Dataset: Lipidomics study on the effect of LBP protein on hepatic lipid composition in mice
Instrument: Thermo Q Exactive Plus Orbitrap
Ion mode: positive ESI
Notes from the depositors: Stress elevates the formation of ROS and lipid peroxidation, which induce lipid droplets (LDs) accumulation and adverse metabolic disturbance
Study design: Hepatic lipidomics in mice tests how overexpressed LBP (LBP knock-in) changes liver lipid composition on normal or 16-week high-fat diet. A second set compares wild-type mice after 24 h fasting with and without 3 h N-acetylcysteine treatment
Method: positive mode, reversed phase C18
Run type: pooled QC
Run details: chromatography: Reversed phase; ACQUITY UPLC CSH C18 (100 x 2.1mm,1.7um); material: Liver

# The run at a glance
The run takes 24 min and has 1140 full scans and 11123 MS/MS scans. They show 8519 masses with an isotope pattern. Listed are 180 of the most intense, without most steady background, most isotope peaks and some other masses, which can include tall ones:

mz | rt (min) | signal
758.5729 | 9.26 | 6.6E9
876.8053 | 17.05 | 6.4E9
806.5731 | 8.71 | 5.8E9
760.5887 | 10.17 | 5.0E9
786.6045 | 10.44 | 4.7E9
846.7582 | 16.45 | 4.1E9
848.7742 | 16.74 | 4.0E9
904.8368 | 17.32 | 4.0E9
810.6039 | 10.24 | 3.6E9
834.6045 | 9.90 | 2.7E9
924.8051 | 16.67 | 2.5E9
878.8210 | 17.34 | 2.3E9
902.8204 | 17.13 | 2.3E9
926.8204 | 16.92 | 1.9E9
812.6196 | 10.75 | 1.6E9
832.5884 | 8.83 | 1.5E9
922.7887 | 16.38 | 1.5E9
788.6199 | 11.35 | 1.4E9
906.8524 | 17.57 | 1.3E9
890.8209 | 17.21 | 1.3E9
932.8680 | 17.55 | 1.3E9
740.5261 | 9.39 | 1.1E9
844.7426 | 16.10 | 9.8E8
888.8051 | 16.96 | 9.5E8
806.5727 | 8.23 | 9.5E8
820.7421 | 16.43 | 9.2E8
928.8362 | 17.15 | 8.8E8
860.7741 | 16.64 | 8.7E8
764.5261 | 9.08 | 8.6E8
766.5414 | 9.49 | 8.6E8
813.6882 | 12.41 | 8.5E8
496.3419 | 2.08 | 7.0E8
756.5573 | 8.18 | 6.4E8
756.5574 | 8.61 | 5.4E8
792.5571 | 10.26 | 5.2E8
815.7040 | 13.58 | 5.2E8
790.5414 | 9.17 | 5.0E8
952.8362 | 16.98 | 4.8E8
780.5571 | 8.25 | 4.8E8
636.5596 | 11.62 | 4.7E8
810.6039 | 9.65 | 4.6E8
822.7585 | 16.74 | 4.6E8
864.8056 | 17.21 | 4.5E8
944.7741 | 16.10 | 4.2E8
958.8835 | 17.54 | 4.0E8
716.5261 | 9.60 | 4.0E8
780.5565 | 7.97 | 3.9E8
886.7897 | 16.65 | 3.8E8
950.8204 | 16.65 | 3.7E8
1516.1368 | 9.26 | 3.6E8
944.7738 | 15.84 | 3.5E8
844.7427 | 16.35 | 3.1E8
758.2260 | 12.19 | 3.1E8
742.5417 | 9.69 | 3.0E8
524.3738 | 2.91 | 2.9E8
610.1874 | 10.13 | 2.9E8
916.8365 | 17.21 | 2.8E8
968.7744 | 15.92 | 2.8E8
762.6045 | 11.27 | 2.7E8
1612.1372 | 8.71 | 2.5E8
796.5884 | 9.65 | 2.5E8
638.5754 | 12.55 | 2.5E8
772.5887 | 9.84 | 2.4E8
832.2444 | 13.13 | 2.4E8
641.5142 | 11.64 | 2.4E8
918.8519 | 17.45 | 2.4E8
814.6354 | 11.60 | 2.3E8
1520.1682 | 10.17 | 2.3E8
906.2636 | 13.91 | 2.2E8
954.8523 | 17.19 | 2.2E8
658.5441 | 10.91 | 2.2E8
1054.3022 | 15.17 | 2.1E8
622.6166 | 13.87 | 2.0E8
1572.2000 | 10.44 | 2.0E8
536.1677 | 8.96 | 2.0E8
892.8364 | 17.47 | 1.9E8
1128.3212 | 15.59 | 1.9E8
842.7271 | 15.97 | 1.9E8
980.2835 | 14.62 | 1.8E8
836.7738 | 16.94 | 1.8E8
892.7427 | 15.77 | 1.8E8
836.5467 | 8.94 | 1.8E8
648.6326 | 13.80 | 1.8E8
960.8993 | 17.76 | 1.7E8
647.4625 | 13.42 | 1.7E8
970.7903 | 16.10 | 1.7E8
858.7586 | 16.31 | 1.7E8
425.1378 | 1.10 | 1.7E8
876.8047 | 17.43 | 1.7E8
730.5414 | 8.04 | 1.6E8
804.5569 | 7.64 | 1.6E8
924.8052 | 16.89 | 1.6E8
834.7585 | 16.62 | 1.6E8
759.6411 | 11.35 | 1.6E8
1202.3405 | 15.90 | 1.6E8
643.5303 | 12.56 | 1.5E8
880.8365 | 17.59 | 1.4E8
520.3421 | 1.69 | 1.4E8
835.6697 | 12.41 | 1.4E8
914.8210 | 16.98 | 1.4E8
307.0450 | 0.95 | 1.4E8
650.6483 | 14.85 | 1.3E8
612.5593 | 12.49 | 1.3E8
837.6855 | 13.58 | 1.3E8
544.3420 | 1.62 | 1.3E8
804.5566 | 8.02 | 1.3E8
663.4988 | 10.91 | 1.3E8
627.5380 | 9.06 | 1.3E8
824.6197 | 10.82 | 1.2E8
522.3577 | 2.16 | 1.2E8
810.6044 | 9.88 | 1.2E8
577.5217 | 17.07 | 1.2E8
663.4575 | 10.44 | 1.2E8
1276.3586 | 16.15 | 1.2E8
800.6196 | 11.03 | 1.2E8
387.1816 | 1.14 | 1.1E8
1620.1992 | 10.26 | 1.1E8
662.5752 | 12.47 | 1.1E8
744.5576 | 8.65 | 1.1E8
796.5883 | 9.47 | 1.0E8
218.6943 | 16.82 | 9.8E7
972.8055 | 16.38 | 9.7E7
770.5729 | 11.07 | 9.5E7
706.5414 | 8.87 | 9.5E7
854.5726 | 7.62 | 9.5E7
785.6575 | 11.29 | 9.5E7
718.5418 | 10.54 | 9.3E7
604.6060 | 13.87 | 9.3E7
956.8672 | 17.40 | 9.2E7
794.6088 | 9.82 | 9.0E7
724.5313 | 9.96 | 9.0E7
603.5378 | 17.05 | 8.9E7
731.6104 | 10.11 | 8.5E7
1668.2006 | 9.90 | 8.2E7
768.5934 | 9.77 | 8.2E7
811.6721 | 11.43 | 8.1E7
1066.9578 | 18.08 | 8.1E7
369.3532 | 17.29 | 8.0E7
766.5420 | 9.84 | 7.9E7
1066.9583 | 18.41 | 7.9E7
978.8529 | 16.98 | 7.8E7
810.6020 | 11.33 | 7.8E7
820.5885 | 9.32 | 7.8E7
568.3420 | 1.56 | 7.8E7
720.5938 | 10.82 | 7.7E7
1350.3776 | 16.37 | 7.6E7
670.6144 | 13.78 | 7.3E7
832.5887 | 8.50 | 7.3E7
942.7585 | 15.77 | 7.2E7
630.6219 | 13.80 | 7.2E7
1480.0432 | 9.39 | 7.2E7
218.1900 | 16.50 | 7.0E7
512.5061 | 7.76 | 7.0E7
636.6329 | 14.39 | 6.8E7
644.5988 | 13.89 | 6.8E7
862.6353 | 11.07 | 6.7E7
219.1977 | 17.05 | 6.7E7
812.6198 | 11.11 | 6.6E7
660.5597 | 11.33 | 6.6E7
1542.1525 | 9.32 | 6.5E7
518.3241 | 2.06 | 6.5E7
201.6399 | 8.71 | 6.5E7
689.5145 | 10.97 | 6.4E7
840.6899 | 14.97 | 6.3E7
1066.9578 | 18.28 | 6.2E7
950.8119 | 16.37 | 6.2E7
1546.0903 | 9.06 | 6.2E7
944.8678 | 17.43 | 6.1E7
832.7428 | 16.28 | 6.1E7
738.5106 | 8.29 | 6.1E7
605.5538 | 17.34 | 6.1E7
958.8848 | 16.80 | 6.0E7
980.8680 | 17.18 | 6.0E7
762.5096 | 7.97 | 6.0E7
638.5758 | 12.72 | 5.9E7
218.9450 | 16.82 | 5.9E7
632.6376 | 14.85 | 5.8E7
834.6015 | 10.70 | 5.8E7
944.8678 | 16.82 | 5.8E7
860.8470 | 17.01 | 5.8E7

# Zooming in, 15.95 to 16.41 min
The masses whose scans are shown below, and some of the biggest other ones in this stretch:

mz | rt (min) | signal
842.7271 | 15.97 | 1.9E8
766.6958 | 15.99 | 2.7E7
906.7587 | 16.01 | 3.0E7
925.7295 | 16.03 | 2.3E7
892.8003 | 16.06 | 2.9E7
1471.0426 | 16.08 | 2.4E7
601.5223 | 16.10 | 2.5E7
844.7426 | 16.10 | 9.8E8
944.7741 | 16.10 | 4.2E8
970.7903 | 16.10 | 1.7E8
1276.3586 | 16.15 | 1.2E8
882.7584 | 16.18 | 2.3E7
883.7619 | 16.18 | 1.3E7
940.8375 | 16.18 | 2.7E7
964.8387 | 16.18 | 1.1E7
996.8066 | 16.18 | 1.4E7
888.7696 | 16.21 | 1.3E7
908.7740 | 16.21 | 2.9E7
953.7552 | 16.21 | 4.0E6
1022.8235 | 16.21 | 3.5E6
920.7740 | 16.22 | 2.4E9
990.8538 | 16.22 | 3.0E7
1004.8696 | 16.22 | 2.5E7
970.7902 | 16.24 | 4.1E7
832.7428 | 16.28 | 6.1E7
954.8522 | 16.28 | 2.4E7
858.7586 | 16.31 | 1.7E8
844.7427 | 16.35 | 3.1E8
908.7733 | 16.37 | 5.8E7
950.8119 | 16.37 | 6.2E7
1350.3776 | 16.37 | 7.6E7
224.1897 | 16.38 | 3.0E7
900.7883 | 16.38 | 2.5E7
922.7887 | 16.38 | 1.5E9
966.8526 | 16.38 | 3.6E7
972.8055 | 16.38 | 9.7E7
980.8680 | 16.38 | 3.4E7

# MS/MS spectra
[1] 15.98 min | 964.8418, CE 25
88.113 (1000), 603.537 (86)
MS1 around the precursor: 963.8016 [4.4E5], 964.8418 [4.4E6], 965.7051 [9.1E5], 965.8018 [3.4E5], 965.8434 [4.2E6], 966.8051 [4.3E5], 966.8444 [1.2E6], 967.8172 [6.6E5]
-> Ion formula probably C62H110NO6+. A better scan would help confirm this. (p = 0.66)

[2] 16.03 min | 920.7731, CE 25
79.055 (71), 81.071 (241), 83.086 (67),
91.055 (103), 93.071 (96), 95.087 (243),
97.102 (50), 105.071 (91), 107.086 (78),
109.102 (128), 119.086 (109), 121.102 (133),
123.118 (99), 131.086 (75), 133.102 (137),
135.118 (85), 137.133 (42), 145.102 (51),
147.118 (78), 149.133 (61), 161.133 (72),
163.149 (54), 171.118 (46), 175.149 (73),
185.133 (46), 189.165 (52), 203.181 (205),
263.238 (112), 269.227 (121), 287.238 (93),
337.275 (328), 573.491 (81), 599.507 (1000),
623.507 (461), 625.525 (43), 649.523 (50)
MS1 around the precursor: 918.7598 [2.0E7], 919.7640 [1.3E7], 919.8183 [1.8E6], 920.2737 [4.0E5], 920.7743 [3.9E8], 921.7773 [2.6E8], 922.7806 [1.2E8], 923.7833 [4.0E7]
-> Assigned ions: 623.507 C41H67O4+, 599.507 C39H67O4+, 95.087 C7H11+, 81.071 C6H9+. triacylglycerol; TG 56:8; C59H98O6; [M+NH4]+.

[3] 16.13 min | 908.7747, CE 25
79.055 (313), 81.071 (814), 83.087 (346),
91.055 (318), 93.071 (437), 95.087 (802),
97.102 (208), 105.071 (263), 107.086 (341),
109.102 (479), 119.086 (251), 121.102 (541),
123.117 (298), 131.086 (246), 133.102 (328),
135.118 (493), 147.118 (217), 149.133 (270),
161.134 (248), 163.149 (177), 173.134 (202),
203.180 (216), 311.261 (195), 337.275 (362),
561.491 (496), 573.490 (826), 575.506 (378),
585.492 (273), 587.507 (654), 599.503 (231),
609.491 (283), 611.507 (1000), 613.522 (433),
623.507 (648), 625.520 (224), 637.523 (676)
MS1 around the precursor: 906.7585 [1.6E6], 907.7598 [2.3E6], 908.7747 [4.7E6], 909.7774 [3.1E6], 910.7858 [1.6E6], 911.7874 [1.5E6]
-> Fragment formulas: 611.507 C40H67O4+, 573.490 C37H65O4+, 81.071 C6H9+. triacylglycerol; TG 55:7; C58H98O6; [M+NH4]+.

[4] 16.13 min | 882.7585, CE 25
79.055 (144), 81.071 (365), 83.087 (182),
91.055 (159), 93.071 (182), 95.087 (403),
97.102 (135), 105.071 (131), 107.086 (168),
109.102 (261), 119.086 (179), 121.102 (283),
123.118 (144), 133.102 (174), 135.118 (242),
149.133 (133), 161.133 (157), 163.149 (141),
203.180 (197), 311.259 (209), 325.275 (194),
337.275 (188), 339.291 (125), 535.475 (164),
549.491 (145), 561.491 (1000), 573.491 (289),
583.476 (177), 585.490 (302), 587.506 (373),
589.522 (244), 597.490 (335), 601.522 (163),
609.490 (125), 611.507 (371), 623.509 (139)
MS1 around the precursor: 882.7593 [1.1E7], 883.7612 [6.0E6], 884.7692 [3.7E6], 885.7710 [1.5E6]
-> Assigned product ions: 587.506 C38H67O4+, 561.491 C36H65O4+, 95.087 C7H11+. [M+NH4]+ of TG 53:6, C56H96O6 (rule-based lipid annotation). Only the total of carbons and double bonds is known.

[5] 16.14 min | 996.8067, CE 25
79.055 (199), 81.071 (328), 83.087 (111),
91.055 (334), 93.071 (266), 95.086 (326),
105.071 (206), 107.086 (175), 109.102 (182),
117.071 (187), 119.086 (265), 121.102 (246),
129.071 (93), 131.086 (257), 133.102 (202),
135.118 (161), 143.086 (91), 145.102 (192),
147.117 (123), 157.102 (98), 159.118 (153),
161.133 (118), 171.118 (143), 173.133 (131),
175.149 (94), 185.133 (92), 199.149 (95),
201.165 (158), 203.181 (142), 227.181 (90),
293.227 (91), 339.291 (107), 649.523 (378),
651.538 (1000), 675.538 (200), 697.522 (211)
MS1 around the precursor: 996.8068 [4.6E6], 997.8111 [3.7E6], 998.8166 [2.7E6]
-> Fragment formulas: 651.538 C43H71O4+, 649.523 C43H69O4+, 91.055 C7H7+. [M+NH4]+ of TG 62:12, C65H102O6 (rule-based lipid annotation).

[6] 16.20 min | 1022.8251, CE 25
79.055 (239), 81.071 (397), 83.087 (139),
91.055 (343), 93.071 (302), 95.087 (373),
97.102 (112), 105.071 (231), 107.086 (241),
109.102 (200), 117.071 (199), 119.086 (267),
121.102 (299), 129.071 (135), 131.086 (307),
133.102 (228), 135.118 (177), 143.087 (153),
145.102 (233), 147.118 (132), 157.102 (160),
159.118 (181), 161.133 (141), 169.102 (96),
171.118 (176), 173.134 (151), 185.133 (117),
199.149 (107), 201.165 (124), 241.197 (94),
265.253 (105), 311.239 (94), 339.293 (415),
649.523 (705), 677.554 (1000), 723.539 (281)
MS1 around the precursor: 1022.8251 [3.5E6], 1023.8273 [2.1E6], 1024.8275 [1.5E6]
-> Peaks explained: 677.554 C45H73O4+, 649.523 C43H69O4+, 339.293 C21H39O3+, 95.087 C7H11+, 91.055 C7H7+, 81.071 C6H9+. Ion formula probably C67H108NO6+.

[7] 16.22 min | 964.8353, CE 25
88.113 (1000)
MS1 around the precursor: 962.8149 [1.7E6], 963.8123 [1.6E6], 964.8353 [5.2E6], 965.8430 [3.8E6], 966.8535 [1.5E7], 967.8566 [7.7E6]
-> Ion formula probably C62H110NO6+. A better scan would help confirm this. (p = 0.71)

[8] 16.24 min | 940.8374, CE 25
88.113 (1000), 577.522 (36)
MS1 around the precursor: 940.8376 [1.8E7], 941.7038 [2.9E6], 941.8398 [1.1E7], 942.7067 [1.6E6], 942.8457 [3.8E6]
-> Ion formula probably C60H110NO6+. (p = 0.74)

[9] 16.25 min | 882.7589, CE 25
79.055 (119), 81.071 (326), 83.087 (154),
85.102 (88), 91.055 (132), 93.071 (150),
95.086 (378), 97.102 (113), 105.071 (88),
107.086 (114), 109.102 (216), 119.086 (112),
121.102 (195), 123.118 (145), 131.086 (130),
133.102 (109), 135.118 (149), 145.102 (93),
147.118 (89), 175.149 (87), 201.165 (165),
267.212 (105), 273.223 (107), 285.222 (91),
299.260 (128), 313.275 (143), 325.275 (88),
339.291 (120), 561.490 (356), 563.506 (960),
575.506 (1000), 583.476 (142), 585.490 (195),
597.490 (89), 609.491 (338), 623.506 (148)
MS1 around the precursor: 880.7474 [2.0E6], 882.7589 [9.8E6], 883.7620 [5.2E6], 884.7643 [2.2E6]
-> Level 3: TG 53:6 | C56H96O6 | [M+NH4]+.

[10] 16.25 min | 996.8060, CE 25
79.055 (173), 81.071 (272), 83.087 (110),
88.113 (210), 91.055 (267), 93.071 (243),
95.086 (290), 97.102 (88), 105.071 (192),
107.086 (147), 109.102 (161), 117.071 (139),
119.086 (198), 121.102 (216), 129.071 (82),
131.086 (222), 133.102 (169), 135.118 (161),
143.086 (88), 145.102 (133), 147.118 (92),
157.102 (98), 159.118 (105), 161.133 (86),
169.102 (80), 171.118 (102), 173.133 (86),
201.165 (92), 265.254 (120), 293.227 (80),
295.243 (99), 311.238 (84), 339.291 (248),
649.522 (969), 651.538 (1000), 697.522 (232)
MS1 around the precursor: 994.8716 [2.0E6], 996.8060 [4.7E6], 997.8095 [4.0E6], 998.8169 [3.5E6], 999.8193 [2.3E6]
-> Assigned ions: 651.538 C43H71O4+, 649.522 C43H69O4+, 95.086 C7H11+. Composition C65H106NO6+; not identified further. (p = 0.98) Class: Glycerolipids.

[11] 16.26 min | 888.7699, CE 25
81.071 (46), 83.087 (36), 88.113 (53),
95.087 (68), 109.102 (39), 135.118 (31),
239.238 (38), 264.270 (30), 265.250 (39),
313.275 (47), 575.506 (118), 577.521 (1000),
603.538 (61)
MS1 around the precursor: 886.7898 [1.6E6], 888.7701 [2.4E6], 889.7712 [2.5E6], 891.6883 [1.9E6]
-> Peaks explained: 603.538 C39H71O4+, 95.087 C7H11+, 81.071 C6H9+. Composition C55H102NO7+; not identified further.

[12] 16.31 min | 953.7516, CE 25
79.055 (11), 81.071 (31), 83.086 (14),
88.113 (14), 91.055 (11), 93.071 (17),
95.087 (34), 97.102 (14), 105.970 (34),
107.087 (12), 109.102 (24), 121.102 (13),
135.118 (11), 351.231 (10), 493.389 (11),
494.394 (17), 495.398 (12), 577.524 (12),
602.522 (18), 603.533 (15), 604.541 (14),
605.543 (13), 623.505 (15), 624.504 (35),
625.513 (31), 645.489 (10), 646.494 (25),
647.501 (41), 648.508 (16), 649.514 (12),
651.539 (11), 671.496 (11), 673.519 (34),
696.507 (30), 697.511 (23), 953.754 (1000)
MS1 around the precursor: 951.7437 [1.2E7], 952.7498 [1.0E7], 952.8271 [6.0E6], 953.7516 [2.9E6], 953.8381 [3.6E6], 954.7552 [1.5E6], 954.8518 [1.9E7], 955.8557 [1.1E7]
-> Ion formula probably C61H100NaO6+. What was isolated is the M+2 isotope of that ion. The spectrum may be mixed.

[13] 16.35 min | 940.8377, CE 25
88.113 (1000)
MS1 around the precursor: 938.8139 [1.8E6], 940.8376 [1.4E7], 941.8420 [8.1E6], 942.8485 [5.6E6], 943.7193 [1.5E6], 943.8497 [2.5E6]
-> Ion formula probably C60H110NO6+. (p = 0.74)

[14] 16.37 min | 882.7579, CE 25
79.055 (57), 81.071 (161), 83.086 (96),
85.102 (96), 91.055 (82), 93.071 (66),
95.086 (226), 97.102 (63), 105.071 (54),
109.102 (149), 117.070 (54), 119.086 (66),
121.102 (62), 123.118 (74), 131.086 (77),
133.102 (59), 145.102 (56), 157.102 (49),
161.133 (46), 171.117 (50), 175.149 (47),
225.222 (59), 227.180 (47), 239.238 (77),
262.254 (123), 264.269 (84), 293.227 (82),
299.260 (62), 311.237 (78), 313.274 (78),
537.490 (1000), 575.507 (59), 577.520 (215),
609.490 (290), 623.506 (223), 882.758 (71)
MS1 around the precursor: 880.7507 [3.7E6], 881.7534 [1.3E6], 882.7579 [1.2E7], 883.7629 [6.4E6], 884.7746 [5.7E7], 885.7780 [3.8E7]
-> Peaks explained: 623.506 C41H67O4+, 109.102 C8H13+, 95.086 C7H11+, 81.071 C6H9+. triacylglycerol; TG 53:6; C56H96O6; [M+NH4]+.

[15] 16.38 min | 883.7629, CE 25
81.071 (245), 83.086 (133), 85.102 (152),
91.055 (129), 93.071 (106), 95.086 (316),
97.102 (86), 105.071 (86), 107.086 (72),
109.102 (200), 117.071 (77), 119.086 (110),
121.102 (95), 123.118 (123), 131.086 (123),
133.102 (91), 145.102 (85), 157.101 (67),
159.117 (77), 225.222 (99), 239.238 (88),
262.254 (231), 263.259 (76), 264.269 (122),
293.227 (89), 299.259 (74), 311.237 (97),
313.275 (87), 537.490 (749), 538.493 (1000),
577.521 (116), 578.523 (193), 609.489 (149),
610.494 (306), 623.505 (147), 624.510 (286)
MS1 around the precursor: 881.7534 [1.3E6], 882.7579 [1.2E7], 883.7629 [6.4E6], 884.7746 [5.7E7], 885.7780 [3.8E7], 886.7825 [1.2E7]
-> Low-mass fragments fit 109.102 C8H13+, 95.086 C7H11+, 85.102 C6H13+, 83.086 C6H11+, 81.071 C6H9+. Formula: undetermined. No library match.

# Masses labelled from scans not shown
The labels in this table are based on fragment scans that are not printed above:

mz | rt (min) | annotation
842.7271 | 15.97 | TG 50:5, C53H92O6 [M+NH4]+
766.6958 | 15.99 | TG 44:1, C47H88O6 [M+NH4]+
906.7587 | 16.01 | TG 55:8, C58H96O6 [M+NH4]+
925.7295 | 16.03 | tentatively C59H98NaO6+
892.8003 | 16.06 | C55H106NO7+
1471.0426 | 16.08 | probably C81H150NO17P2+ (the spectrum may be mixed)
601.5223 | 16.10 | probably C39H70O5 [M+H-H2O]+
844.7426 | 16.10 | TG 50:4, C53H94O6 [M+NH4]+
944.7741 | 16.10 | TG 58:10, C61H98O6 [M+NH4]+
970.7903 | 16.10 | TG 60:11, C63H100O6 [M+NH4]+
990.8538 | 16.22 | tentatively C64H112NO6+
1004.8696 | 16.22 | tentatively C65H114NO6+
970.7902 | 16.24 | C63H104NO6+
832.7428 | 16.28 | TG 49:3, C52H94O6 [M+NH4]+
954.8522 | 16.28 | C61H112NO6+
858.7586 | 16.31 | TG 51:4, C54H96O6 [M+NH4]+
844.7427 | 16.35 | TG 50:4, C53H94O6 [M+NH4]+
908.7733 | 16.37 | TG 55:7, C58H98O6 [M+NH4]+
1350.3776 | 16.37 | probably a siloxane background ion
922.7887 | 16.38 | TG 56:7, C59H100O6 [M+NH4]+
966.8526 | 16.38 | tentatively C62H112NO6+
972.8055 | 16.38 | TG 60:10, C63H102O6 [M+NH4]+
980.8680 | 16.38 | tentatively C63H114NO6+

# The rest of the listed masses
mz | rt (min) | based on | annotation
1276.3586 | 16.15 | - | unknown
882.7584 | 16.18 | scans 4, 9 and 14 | TG 53:6, C56H96O6 [M+NH4]+
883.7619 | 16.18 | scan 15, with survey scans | probably an isotope peak of 882.7584
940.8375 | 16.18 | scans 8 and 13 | tentatively C60H110NO6+
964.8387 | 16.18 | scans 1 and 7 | tentatively C62H110NO6+
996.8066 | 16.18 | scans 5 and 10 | TG 62:12, C65H102O6 [M+NH4]+
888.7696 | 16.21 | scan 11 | probably C55H102NO7+
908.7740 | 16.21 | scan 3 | TG 55:7, C58H98O6 [M+NH4]+
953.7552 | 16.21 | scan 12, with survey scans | probably an isotope peak of 951.7458
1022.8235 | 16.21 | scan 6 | tentatively C67H108NO6+
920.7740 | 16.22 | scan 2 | TG 56:8, C59H98O6 [M+NH4]+
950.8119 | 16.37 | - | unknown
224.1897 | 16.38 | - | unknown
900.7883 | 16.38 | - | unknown